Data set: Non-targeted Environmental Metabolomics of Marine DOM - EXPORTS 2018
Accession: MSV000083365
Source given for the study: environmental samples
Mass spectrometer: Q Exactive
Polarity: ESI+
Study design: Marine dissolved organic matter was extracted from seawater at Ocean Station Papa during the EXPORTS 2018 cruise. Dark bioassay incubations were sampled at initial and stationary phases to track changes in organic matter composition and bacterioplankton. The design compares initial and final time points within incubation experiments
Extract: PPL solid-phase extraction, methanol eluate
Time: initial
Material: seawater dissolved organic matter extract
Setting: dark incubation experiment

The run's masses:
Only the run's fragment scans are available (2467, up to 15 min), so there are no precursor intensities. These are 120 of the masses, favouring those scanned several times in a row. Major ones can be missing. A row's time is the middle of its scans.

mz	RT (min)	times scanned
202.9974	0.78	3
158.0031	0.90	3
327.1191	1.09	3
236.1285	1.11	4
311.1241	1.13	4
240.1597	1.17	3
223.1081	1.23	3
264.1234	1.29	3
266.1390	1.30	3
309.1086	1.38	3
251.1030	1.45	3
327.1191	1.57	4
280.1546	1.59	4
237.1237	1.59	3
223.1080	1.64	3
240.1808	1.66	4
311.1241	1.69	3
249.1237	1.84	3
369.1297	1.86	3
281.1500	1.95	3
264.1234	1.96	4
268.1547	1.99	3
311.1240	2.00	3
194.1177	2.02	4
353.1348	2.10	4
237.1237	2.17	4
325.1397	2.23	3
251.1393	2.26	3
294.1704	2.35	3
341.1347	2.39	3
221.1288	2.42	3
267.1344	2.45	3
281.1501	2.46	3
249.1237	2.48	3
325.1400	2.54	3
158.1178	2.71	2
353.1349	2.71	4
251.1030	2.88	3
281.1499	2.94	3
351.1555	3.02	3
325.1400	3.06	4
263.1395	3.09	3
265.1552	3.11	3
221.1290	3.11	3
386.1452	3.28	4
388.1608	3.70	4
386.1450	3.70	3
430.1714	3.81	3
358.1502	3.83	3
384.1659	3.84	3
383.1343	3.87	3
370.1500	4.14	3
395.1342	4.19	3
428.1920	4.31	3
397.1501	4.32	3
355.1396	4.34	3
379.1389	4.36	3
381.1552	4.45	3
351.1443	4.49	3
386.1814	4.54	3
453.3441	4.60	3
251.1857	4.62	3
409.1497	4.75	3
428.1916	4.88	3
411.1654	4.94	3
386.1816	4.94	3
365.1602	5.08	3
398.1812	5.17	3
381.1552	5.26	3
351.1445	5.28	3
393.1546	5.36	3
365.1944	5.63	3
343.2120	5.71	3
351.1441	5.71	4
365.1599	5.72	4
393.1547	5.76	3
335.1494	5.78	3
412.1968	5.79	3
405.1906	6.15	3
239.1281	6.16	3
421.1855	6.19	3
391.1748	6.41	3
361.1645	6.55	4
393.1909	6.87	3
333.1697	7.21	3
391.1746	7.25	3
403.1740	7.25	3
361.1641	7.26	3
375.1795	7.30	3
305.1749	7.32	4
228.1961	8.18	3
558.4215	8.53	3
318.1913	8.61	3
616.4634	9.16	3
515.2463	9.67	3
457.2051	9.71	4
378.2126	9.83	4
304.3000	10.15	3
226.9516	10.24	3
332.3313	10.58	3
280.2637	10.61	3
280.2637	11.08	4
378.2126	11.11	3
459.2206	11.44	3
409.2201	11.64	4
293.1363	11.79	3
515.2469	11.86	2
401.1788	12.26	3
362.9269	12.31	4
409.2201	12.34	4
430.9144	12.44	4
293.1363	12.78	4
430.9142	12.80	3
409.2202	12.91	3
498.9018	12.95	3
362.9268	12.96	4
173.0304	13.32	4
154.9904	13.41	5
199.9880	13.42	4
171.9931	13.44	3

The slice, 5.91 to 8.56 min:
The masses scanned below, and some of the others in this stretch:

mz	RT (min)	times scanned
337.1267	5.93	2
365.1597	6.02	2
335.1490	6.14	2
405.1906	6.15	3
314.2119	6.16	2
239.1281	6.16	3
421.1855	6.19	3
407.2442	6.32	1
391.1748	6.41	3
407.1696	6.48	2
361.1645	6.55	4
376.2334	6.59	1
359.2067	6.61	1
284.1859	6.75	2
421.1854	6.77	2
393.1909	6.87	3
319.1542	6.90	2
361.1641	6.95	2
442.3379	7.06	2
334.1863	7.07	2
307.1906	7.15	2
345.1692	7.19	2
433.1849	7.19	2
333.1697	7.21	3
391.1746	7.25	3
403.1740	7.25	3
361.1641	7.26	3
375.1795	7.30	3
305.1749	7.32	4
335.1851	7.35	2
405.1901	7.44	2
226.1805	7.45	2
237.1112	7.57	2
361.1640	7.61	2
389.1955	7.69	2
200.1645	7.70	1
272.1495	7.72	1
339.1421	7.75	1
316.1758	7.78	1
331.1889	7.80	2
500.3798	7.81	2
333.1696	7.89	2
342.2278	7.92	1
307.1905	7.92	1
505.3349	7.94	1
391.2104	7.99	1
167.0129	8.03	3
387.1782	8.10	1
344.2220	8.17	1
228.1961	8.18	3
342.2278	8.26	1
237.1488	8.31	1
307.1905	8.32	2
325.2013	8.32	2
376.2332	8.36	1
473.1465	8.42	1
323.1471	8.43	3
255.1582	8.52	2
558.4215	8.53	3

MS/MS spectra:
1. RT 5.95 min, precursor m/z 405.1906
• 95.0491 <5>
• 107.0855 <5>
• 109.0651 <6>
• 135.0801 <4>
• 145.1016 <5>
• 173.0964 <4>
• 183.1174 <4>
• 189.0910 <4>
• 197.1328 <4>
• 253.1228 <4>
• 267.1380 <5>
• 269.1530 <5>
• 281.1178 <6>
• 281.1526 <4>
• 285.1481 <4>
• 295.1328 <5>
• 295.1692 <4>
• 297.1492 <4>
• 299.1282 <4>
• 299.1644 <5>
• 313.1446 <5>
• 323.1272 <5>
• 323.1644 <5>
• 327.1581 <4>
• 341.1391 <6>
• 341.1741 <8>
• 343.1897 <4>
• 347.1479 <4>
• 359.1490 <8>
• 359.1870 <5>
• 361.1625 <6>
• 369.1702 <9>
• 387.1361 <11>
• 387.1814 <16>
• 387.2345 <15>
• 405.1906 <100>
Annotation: Ion C22H29O7+, likely [M+H]+ of C22H28O7; structure open. (p = 0.83).
Peak assignments:
405.1906 precursor
387.1814 C22H27O6+ (H2O lost)
369.1702 C22H25O5+ (2 H2O lost)
359.1490 C20H23O6+ (C2H6O lost)
343.1897 C21H27O4+ (CH2O3 lost)
341.1741 C21H25O4+ (CH2O2 + H2O lost)
341.1391 C20H21O5+
323.1644 C21H23O3+
323.1272 C20H19O4+
313.1446 C19H21O4+ (C3H8O3 lost)
299.1644 C19H23O3+ (C3H6O4 lost)
299.1282 C18H19O4+ (C4H10O3 lost)
297.1492 C19H21O3+ (C3H8O4 lost)
295.1692 C20H23O2+ (C2H6O5 lost)
295.1328 C19H19O3+
285.1481 C18H21O3+ (C4H8O4 lost)
269.1530 C18H21O2+ (C4H8O5 lost)
267.1380 C18H19O2+ (C4H10O5 lost)
253.1228 C17H17O2+ (C5H12O5 lost)
197.1328 C15H17+
189.0910 C12H13O2+
183.1174 C14H15+
173.0964 C12H13O+
145.1016 C11H13+
135.0801 C9H11O+
109.0651 C7H9O+
107.0855 C8H11+
95.0491 C6H7O+

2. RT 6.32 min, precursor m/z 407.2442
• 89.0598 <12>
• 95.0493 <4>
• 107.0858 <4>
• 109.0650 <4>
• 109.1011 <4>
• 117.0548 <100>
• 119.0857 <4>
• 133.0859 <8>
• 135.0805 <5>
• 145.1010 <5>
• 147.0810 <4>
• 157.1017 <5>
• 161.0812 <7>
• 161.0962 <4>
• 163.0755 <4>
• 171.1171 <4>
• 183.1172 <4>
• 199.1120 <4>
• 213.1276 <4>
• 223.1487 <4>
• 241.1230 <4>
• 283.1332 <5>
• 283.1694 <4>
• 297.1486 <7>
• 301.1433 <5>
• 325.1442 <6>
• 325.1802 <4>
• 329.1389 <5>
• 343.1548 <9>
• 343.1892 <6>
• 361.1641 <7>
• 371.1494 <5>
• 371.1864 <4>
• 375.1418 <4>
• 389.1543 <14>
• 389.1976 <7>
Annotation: Tentative formulas, best first: C23H35O6+, score 0.20. Fragments with one fitting formula: 161.0812 C7H13O4+, 145.1010 C11H13+, 133.0859 C6H13O3+, 117.0548 C5H9O3+, 89.0598 C4H9O2+.

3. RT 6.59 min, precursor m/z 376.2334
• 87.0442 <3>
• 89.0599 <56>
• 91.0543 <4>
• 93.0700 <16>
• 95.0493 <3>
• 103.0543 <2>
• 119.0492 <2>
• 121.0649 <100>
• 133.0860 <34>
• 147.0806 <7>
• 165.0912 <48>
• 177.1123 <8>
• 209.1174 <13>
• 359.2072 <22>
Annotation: [M+NH4]+ of C18H30O7, probably OCCOCCOCCOCCOCCOCCOc1ccccc1. (p = 0.78). Class: Phenol ethers.
Peak assignments:
359.2072 C18H31O7+ (NH3 lost)
177.1123 C8H17O4+ (C10H17NO3 lost)
165.0912 C10H13O2+
147.0806 C10H11O+
133.0860 C6H13O3+
121.0649 C8H9O+
93.0700 C7H9+
91.0543 C7H7+
89.0599 C4H9O2+
Possible structures for C18H30O7 [M+NH4]+ (probability):
OCCOCCOCCOCCOCCOCCOc1ccccc1: 78%
none of these: 22%

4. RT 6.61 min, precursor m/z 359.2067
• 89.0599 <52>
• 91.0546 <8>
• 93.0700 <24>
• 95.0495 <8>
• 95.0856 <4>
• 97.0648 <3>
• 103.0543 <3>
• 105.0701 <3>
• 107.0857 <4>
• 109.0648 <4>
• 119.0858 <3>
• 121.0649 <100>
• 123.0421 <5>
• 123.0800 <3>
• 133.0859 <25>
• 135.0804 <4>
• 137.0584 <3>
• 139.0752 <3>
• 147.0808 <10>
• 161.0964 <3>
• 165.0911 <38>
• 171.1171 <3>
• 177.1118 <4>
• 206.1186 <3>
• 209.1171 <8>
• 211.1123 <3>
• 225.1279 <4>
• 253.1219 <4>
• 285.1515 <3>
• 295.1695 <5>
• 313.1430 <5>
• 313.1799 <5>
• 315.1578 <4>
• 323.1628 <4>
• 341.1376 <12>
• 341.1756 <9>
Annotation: Elutes with scan 3, and the two masses fit one molecule, C18H30O7, as [M+NH4]+ there and [M+H]+ here. [M+H]+ of C18H30O7; best candidate, uncertain: OCCOCCOCCOCCOCCOCCOc1ccccc1. (p = 0.64).
Peak assignments:
209.1171 C12H17O3+ (C6H14O4 lost)
177.1118 C8H17O4+ (C10H14O3 lost)
165.0911 C10H13O2+ (C8H18O5 lost)
147.0808 C10H11O+
133.0859 C6H13O3+
121.0649 C8H9O+
95.0495 C6H7O+
93.0700 C7H9+
91.0546 C7H7+
89.0599 C4H9O2+
Possible structures for C18H30O7 [M+H]+ (probability):
OCCOCCOCCOCCOCCOCCOc1ccccc1: 64%
none of these: 36%

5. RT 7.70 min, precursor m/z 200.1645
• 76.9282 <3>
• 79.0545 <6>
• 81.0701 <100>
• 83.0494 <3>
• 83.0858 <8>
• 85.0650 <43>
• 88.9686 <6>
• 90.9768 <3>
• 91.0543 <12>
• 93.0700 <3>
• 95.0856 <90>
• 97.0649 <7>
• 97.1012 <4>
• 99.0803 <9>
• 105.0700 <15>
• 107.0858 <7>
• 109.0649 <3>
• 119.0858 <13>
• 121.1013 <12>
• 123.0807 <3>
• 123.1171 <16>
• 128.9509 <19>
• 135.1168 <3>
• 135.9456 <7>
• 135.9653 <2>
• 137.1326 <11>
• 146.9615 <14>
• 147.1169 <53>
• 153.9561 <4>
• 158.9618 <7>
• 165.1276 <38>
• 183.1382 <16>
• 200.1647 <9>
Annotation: Composition C11H22NO2+; not identified further. (p = 0.96).
Peak assignments:
200.1647 precursor
183.1382 C11H19O2+ (NH3 lost)
165.1276 C11H17O+ (H2O + NH3 lost)
147.1169 C11H15+ (2 H2O + NH3 lost)
137.1326 C10H17+ (CH5NO2 lost)
123.1171 C9H15+ (C2H7NO2 lost)
121.1013 C9H13+
119.0858 C9H11+
107.0858 C8H11+
105.0700 C8H9+
99.0803 C6H11O+ (C5H11NO lost)
97.1012 C7H13+ (C4H9NO2 lost)
97.0649 C6H9O+ (C5H13NO lost)
95.0856 C7H11+ (C4H11NO2 lost)
91.0543 C7H7+
85.0650 C5H9O+ (C6H13NO lost)
83.0858 C6H11+ (C5H11NO2 lost)
81.0701 C6H9+ (C5H13NO2 lost)
79.0545 C6H7+

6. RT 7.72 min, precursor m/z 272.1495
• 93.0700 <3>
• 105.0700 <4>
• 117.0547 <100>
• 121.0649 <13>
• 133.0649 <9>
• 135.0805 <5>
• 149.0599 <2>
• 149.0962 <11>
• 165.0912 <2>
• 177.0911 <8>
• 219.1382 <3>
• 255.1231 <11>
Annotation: Ion C13H22NO5+, likely [M+NH4]+ of C13H18O5; structure open. (p = 0.98).
Peak assignments:
255.1231 C13H19O5+ (NH3 lost)
177.0911 C11H13O2+
149.0962 C10H13O+ (C3H9NO4 lost)
135.0805 C9H11O+ (C4H11NO4 lost)
133.0649 C9H9O+
121.0649 C8H9O+ (C5H13NO4 lost)
117.0547 C5H9O3+ (C8H13NO2 lost)

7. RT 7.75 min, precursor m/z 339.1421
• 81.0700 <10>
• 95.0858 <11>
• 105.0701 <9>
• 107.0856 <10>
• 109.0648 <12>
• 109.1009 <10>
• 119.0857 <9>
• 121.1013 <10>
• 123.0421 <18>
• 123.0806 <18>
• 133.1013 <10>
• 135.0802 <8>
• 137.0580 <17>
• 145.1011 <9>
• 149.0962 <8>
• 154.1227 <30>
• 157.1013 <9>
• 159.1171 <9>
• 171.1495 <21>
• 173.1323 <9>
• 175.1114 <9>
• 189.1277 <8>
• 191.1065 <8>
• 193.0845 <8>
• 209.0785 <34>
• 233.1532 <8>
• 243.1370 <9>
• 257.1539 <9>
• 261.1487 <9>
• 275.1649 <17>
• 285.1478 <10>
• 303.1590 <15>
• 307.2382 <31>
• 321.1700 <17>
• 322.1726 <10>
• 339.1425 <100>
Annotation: Best ion formula, uncertain: C15H24NaO7+. A better scan would help confirm this. (p = 0.80).
Peak assignments:
339.1425 precursor
209.0785 C9H14NaO4+ (C6H10O3 lost)
193.0845 C9H14NaO3+ (C6H10O4 lost)
191.1065 C12H15O2+
189.1277 C13H17O+
175.1114 C12H15O+
173.1323 C13H17+
159.1171 C12H15+
157.1013 C12H13+
149.0962 C10H13O+ (C5H11NaO6 lost)
145.1011 C11H13+
137.0580 C6H10NaO2+
135.0802 C9H11O+
133.1013 C10H13+
123.0421 C5H8NaO2+
121.1013 C9H13+
119.0857 C9H11+
109.1009 C8H13+
109.0648 C7H9O+
107.0856 C8H11+
105.0701 C8H9+
95.0858 C7H11+
81.0700 C6H9+

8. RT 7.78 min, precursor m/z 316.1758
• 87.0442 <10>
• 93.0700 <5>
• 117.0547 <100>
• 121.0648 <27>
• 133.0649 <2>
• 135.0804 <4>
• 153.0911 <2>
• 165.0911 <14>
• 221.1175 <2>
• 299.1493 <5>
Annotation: Composition C15H26NO6+; not identified further. (p = 1.00).
Peak assignments:
299.1493 C15H23O6+ (NH3 lost)
165.0911 C10H13O2+ (C5H13NO4 lost)
135.0804 C9H11O+ (C6H15NO5 lost)
121.0648 C8H9O+ (C7H17NO5 lost)
117.0547 C5H9O3+ (C10H17NO3 lost)
93.0700 C7H9+
87.0442 C4H7O2+

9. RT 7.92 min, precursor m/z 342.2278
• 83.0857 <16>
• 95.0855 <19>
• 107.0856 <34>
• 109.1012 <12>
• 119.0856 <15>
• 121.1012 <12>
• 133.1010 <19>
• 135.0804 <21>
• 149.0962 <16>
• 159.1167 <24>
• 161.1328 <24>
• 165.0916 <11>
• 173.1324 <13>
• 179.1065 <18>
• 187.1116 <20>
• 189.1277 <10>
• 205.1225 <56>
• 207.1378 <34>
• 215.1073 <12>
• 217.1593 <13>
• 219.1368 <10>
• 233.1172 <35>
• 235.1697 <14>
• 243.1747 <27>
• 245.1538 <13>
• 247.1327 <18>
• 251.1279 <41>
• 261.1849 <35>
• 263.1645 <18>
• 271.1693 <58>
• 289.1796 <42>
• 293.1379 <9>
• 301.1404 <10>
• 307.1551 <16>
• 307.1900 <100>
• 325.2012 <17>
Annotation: Ion C18H32NO5+, likely [M+NH4]+ of C18H28O5; structure open. (p = 0.99).
Peak assignments:
325.2012 C18H29O5+ (NH3 lost)
307.1900 C18H27O4+ (H2O + NH3 lost)
289.1796 C18H25O3+ (2 H2O + NH3 lost)
271.1693 C18H23O2+
263.1645 C16H23O3+
261.1849 C17H25O2+
247.1327 C15H19O3+
245.1538 C16H21O2+
243.1747 C17H23O+
235.1697 C15H23O2+ (C3H9NO3 lost)
217.1593 C15H21O+
207.1378 C13H19O2+ (C5H13NO3 lost)
187.1116 C13H15O+
179.1065 C11H15O2+ (C7H17NO3 lost)
173.1324 C13H17+
165.0916 C10H13O2+ (C8H19NO3 lost)
161.1328 C12H17+ (C6H15NO5 lost)
159.1167 C12H15+
149.0962 C10H13O+ (C8H19NO4 lost)
135.0804 C9H11O+
133.1010 C10H13+
121.1012 C9H13+
119.0856 C9H11+
109.1012 C8H13+
107.0856 C8H11+
95.0855 C7H11+
83.0857 C6H11+

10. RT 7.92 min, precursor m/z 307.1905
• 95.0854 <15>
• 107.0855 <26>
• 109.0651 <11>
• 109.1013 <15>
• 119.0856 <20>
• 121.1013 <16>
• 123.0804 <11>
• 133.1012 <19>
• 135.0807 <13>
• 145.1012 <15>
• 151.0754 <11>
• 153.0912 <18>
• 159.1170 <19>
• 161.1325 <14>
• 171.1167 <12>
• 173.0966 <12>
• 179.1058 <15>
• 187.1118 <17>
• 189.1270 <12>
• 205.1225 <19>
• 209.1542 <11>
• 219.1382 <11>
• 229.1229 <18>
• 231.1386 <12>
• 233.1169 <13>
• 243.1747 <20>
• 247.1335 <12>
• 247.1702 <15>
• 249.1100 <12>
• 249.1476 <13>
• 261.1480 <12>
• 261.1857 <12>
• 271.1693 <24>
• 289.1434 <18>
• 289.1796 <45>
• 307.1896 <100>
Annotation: Elutes with scan 9, and the two masses fit one molecule, C18H28O5, as [M+NH4]+ there and [M+H-H2O]+ here. That would make the ion C18H27O4+.
Peak assignments:
307.1896 precursor
289.1796 C18H25O3+ (H2O lost)
271.1693 C18H23O2+ (2 H2O lost)
261.1857 C17H25O2+ (CH2O2 lost)
261.1480 C16H21O3+ (C2H6O lost)
247.1702 C16H23O2+ (C2H4O2 lost)
247.1335 C15H19O3+ (C3H8O lost)
243.1747 C17H23O+ (CH2O2 + H2O lost)
233.1169 C14H17O3+ (C4H10O lost)
231.1386 C15H19O2+ (C3H8O2 lost)
229.1229 C15H17O2+
219.1382 C14H19O2+ (C4H8O2 lost)
205.1225 C13H17O2+ (C5H10O2 lost)
189.1270 C13H17O+ (C5H10O3 lost)
187.1118 C13H15O+ (C5H12O3 lost)
173.0966 C12H13O+ (C6H14O3 lost)
171.1167 C13H15+ (C5H12O4 lost)
161.1325 C12H17+ (C6H10O4 lost)
159.1170 C12H15+ (C6H12O4 lost)
151.0754 C9H11O2+ (C9H16O2 lost)
145.1012 C11H13+ (C7H14O4 lost)
133.1012 C10H13+ (C8H14O4 lost)
121.1013 C9H13+ (C9H14O4 lost)
119.0856 C9H11+ (C9H16O4 lost)
109.1013 C8H13+ (C10H14O4 lost)
109.0651 C7H9O+ (C11H18O3 lost)
107.0855 C8H11+
95.0854 C7H11+

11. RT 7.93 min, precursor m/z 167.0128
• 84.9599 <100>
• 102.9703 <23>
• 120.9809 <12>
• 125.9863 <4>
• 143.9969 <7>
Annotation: Reads as inorganic or metal-containing ion. (p = 0.80)

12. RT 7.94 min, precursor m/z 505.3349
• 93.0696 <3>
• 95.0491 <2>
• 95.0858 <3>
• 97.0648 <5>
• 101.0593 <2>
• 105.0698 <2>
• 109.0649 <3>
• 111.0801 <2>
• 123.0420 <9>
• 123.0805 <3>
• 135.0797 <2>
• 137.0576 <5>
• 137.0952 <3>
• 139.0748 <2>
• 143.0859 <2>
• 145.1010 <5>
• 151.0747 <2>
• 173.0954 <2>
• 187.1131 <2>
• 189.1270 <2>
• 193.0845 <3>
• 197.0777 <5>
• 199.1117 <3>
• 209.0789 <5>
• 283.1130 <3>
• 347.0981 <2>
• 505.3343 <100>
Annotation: Tentatively PPG (8), CC(O)COC(C)COC(C)COC(C)COC(C)COC(C)COC(C)COC(C)CO or a related isomer (C24H50O9, [M+Na]+). Another ion of the same compound would help confirm this. (p = 0.65).
Peak assignments:
505.3343 precursor
199.1117 C14H15O+
189.1270 C13H17O+
173.0954 C12H13O+
151.0747 C9H11O2+
145.1010 C11H13+
143.0859 C11H11+
139.0748 C8H11O2+
135.0797 C9H11O+
111.0801 C7H11O+
109.0649 C7H9O+
105.0698 C8H9+
101.0593 C5H9O2+
97.0648 C6H9O+
95.0858 C7H11+
95.0491 C6H7O+
93.0696 C7H9+

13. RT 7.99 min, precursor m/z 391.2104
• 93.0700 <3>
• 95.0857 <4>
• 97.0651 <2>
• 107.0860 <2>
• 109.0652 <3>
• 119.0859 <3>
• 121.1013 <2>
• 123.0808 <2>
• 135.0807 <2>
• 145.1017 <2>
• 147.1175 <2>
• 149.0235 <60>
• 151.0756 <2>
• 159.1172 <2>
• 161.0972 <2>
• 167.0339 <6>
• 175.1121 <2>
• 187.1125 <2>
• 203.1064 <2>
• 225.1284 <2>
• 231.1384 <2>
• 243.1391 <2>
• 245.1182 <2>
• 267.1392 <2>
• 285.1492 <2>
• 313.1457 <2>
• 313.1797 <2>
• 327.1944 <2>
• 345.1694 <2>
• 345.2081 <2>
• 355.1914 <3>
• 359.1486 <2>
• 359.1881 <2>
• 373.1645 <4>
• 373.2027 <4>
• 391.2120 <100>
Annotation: Ion C22H31O6+, likely [M+H]+ of C22H30O6; structure open. (p = 0.88).
Peak assignments:
391.2120 precursor
355.1914 C22H27O4+ (2 H2O lost)
167.0339 C8H7O4+
149.0235 C8H5O3+
121.1013 C9H13+
119.0859 C9H11+
109.0652 C7H9O+
107.0860 C8H11+
95.0857 C7H11+
93.0700 C7H9+

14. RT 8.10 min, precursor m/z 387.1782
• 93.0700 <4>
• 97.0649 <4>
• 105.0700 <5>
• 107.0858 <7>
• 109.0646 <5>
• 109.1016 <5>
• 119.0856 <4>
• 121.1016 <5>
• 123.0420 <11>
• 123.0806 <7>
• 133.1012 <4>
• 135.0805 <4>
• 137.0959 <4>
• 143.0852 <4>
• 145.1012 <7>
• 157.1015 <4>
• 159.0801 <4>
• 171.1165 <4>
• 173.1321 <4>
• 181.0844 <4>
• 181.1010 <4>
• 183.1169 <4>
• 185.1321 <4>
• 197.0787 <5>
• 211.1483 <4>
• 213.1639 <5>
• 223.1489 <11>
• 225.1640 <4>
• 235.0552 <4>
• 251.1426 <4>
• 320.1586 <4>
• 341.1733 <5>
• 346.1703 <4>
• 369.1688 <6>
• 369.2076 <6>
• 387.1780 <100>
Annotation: Ion C20H28NaO6+, likely [M+Na]+ of C20H28O6; structure open. (p = 0.97).
Peak assignments:
387.1780 precursor
369.1688 C20H26NaO5+ (H2O lost)
341.1733 C19H26NaO4+ (CH2O2 lost)
251.1426 C18H19O+
225.1640 C17H21+ (C3H7NaO6 lost)
223.1489 C17H19+
213.1639 C16H21+ (C4H7NaO6 lost)
211.1483 C16H19+ (C4H9NaO6 lost)
197.0787 C8H14NaO4+ (C12H14O2 lost)
185.1321 C14H17+
183.1169 C14H15+
181.1010 C14H13+
181.0844 C8H14NaO3+
173.1321 C13H17+
171.1165 C13H15+
159.0801 C11H11O+
157.1015 C12H13+
145.1012 C11H13+
143.0852 C11H11+
137.0959 C9H13O+
135.0805 C9H11O+
133.1012 C10H13+
123.0420 C5H8NaO2+
121.1016 C9H13+
119.0856 C9H11+
109.1016 C8H13+
109.0646 C7H9O+
107.0858 C8H11+
105.0700 C8H9+
97.0649 C6H9O+
93.0700 C7H9+
Possible structures for C20H28O6 [M+Na]+ (probability):
Terpentecin, CC1=CCCC2C1(C)C(=O)C(O)C(C)C2(C)CC(O)C1(C(=O)C=O)CO1: 6%
Epinodosinol, C=C1C2CC(O)C3C(C2)(C(=O)OC2CCC(C)(C)C4C(O)OCC243)C1O: 5%
none of these: 89%

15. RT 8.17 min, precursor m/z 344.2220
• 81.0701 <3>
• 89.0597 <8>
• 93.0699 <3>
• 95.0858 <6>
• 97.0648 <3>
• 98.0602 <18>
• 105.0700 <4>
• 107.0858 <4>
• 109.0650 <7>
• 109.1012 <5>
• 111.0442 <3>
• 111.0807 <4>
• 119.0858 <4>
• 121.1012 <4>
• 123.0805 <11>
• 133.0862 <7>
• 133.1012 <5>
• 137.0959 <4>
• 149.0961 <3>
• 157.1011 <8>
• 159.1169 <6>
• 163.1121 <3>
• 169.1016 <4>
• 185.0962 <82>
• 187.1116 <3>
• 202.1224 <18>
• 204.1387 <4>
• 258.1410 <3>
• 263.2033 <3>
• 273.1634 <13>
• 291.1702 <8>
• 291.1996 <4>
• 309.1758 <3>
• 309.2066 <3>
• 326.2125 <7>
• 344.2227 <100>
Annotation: Composition C21H30NO3+; not identified further. (p = 1.00).
Peak assignments:
344.2227 precursor
326.2125 C21H28NO2+ (H2O lost)
273.1634 C21H21+
204.1387 C13H18NO+ (C8H12O2 lost)
202.1224 C13H16NO+ (C8H14O2 lost)
187.1116 C13H15O+ (C8H15NO2 lost)
185.0962 C13H13O+ (C8H17NO2 lost)
169.1016 C13H13+ (C8H17NO3 lost)
159.1169 C12H15+ (C9H15NO3 lost)
157.1011 C12H13+ (C9H17NO3 lost)
137.0959 C9H13O+
133.1012 C10H13+
121.1012 C9H13+
119.0858 C9H11+
111.0807 C7H11O+
109.1012 C8H13+
109.0650 C7H9O+
107.0858 C8H11+
105.0700 C8H9+
98.0602 C5H8NO+
95.0858 C7H11+

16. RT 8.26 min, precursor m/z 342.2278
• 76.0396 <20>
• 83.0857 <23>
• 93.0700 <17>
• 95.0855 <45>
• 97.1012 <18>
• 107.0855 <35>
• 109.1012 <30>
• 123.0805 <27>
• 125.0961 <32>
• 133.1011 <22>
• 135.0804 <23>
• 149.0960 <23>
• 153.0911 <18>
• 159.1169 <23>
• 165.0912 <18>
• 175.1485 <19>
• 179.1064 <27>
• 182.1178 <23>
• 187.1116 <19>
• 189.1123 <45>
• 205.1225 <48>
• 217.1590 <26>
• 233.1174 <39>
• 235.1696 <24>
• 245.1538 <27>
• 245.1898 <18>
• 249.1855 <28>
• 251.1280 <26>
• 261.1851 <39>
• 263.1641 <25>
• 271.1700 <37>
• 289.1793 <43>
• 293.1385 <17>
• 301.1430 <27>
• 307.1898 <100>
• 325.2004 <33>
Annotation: Composition C18H32NO5+; not identified further. (p = 1.00).
Peak assignments:
325.2004 C18H29O5+ (NH3 lost)
307.1898 C18H27O4+ (H2O + NH3 lost)
289.1793 C18H25O3+ (2 H2O + NH3 lost)
271.1700 C18H23O2+
263.1641 C16H23O3+
261.1851 C17H25O2+
249.1855 C16H25O2+ (C2H7NO3 lost)
245.1898 C17H25O+
245.1538 C16H21O2+
235.1696 C15H23O2+ (C3H9NO3 lost)
217.1590 C15H21O+
189.1123 C9H17O4+ (C9H15NO lost)
187.1116 C13H15O+
182.1178 C10H16NO2+ (C8H16O3 lost)
179.1064 C11H15O2+ (C7H17NO3 lost)
175.1485 C13H19+ (C5H13NO5 lost)
165.0912 C10H13O2+ (C8H19NO3 lost)
159.1169 C12H15+
153.0911 C9H13O2+ (C9H19NO3 lost)
149.0960 C10H13O+ (C8H19NO4 lost)
135.0804 C9H11O+
133.1011 C10H13+
125.0961 C8H13O+
109.1012 C8H13+
107.0855 C8H11+
97.1012 C7H13+
95.0855 C7H11+
93.0700 C7H9+
83.0857 C6H11+

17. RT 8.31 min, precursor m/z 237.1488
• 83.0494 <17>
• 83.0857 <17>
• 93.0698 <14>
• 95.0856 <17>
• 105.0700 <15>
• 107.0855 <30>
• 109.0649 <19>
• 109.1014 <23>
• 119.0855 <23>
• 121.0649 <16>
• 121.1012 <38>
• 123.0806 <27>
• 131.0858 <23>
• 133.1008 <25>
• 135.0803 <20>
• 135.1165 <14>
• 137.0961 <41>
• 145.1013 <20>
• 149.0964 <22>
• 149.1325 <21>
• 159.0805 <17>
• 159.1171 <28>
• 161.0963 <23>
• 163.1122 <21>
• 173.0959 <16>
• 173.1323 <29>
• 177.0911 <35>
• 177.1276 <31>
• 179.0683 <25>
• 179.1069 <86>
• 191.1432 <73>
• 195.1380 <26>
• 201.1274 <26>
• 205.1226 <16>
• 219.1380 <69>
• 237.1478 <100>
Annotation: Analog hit: Walleminone | C=C1CC(O)C(O)C(C)C(=O)CC2C1CC2(C)C | [M+H-H2O]+ | delta +1.9793 | +O -CH2. Ion formula C14H21O3+. The scaffold is a hypothesis.
Peak assignments:
237.1478 precursor
219.1380 C14H19O2+ (H2O lost)
201.1274 C14H17O+ (2 H2O lost)
191.1432 C13H19O+ (CH2O2 lost)
179.1069 C11H15O2+ (C3H6O lost)
177.1276 C12H17O+ (C2H4O2 lost)
177.0911 C11H13O2+ (C3H8O lost)
173.1323 C13H17+ (CH2O2 + H2O lost)
173.0959 C12H13O+
163.1122 C11H15O+ (C3H6O2 lost)
161.0963 C11H13O+ (C3H8O2 lost)
159.1171 C12H15+ (C2H6O3 lost)
159.0805 C11H11O+
149.0964 C10H13O+ (C4H8O2 lost)
145.1013 C11H13+ (C3H8O3 lost)
137.0961 C9H13O+ (C5H8O2 lost)
135.1165 C10H15+ (C4H6O3 lost)
135.0803 C9H11O+ (C5H10O2 lost)
133.1008 C10H13+ (C4H8O3 lost)
131.0858 C10H11+ (C4H10O3 lost)
121.1012 C9H13+ (C5H8O3 lost)
121.0649 C8H9O+ (C6H12O2 lost)
119.0855 C9H11+ (C5H10O3 lost)
109.1014 C8H13+ (C6H8O3 lost)
109.0649 C7H9O+ (C7H12O2 lost)
107.0855 C8H11+ (C6H10O3 lost)
105.0700 C8H9+ (C6H12O3 lost)
95.0856 C7H11+ (C7H10O3 lost)
93.0698 C7H9+ (C7H12O3 lost)
83.0857 C6H11+ (C8H10O3 lost)
83.0494 C5H7O+ (C9H14O2 lost)

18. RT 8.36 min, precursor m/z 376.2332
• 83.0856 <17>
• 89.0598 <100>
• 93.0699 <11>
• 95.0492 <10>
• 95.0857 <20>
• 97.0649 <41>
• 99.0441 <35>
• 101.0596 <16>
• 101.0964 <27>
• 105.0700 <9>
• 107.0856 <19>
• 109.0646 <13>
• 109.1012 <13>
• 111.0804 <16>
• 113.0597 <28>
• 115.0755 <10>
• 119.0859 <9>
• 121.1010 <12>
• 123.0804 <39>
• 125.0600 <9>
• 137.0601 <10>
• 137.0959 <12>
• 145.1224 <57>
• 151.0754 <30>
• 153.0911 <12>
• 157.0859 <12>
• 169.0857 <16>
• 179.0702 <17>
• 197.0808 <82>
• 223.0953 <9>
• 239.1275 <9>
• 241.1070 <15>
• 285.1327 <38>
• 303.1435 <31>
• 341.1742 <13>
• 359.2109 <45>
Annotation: Ion C18H34NO7+, likely [M+NH4]+ of C18H30O7; structure open. (p = 0.95).
Peak assignments:
303.1435 C14H23O7+ (C4H11N lost)
197.0808 C10H13O4+
179.0702 C10H11O3+
169.0857 C9H13O3+
157.0859 C8H13O3+
153.0911 C9H13O2+
151.0754 C9H11O2+
145.1224 C8H17O2+
137.0959 C9H13O+
137.0601 C8H9O2+
125.0600 C7H9O2+
121.1010 C9H13+
119.0859 C9H11+
115.0755 C6H11O2+
113.0597 C6H9O2+
111.0804 C7H11O+
109.1012 C8H13+
109.0646 C7H9O+
107.0856 C8H11+
105.0700 C8H9+
101.0964 C6H13O+
101.0596 C5H9O2+
99.0441 C5H7O2+
97.0649 C6H9O+
95.0857 C7H11+
95.0492 C6H7O+
93.0699 C7H9+
89.0598 C4H9O2+
83.0856 C6H11+

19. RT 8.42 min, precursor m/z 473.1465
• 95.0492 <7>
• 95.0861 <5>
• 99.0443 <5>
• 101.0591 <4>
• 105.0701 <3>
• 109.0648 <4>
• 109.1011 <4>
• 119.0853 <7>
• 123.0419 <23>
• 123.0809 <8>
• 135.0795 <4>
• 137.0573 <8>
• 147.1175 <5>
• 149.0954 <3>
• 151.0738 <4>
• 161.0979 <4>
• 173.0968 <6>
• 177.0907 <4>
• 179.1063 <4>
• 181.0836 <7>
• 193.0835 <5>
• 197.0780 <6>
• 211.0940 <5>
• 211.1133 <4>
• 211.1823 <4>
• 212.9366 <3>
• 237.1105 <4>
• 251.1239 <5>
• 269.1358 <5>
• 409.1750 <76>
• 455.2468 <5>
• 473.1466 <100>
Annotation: Fragments with one fitting formula: 147.1175 C11H15+, 119.0853 C9H11+, 109.1011 C8H13+, 109.0648 C7H9O+, 99.0443 C5H7O2+, 95.0861 C7H11+, 95.0492 C6H7O+.

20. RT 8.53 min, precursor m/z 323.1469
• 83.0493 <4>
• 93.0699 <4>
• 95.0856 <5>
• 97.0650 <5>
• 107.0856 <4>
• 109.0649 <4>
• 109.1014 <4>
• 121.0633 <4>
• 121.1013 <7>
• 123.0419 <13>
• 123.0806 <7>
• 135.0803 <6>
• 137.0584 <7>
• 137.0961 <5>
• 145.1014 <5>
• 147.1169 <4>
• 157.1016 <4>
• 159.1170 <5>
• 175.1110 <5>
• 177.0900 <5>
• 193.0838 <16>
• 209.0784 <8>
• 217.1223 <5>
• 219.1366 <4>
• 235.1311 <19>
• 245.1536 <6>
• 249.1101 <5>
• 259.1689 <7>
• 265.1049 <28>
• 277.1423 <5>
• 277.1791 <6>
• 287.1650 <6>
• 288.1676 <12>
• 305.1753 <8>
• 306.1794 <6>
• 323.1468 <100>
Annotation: Composition C15H24NaO6+; not identified further. (p = 0.96).
Peak assignments:
323.1468 precursor
265.1049 C12H18NaO5+ (C3H6O lost)
249.1101 C12H18NaO4+ (C3H6O2 lost)
235.1311 C12H20NaO3+ (C3H4O3 lost)
219.1366 C12H20NaO2+ (C3H4O4 lost)
217.1223 C14H17O2+
209.0784 C9H14NaO4+ (C6H10O2 lost)
193.0838 C9H14NaO3+ (C6H10O3 lost)
175.1110 C12H15O+
159.1170 C12H15+
157.1016 C12H13+
147.1169 C11H15+ (C4H9NaO6 lost)
145.1014 C11H13+
137.0961 C9H13O+ (C6H11NaO5 lost)
137.0584 C6H10NaO2+ (C9H14O4 lost)
135.0803 C9H11O+ (C6H13NaO5 lost)
123.0419 C5H8NaO2+
121.1013 C9H13+
121.0633 C6H10NaO+
109.1014 C8H13+
109.0649 C7H9O+
107.0856 C8H11+
97.0650 C6H9O+
95.0856 C7H11+
93.0699 C7H9+
83.0493 C5H7O+

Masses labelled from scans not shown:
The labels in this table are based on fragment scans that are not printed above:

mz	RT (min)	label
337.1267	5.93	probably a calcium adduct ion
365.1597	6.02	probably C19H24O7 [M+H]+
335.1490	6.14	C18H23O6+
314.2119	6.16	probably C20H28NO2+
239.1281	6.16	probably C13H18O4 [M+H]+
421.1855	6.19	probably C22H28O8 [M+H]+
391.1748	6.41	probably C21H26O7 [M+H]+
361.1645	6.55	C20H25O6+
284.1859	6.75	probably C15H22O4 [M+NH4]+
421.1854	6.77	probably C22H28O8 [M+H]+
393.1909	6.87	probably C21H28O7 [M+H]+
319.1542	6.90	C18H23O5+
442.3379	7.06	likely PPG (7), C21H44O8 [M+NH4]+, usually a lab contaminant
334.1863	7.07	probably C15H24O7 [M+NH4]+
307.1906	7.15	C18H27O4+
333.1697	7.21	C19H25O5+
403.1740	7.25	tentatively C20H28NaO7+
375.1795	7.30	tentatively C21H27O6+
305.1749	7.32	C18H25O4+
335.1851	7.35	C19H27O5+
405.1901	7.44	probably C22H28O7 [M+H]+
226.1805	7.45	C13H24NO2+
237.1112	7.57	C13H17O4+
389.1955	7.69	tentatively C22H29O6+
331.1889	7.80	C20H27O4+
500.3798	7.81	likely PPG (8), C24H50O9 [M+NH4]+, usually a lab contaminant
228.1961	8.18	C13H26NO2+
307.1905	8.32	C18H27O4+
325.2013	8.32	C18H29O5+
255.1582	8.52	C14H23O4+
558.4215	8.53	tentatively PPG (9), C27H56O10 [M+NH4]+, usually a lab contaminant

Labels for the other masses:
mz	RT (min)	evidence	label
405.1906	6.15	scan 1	probably C22H28O7 [M+H]+
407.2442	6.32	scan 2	not assigned
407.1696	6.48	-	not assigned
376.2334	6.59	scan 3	likely OCCOCCOCCOCCOCCOCCOc1ccccc1, C18H30O7 [M+NH4]+, usually a lab contaminant
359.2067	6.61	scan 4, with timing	probably [M+H]+ of the molecule that gives 376.2334 (likely OCCOCCOCCOCCOCCOCCOc1ccccc1), usually a lab contaminant
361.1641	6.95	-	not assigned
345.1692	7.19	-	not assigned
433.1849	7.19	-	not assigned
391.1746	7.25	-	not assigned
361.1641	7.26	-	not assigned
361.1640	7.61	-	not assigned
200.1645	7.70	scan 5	C11H22NO2+
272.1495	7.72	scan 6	probably C13H18O5 [M+NH4]+, in a PEG-type series, so probably a contaminant
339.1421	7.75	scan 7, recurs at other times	tentatively C15H24NaO7+ (perhaps background, or a peak's tail)
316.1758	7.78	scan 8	C15H26NO6+, in a PEG-type series, so probably a contaminant
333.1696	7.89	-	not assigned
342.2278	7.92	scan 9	probably C18H28O5 [M+NH4]+
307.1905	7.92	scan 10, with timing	probably [M+H-H2O]+ of the molecule that gives 342.2278 (C18H28O5)
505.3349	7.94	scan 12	tentatively PPG (8) or an isomer, C24H50O9 [M+Na]+, usually a lab contaminant
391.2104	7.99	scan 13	probably C22H30O6 [M+H]+
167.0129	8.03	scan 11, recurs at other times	probably an inorganic or metal-containing ion (perhaps background, or a peak's tail)
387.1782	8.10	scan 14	probably C20H28O6 [M+Na]+
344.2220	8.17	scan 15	C21H30NO3+
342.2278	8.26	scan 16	C18H32NO5+
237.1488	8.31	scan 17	C14H21O3+
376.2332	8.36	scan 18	probably C18H30O7 [M+NH4]+
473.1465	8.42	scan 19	not assigned
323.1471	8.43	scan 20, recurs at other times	C15H24NaO6+ (perhaps background, or a peak's tail)

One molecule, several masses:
- At 6.59 min, 2 masses probably come from one molecule, likely OCCOCCOCCOCCOCCOCCOc1ccccc1 (C18H30O7), usually a lab contaminant: 376.2334 [M+NH4]+ and 359.2067 [M+H]+.
- At 7.92 min, 2 masses probably come from one molecule, C18H28O5: 342.2278 [M+NH4]+ and 307.1905 [M+H-H2O]+.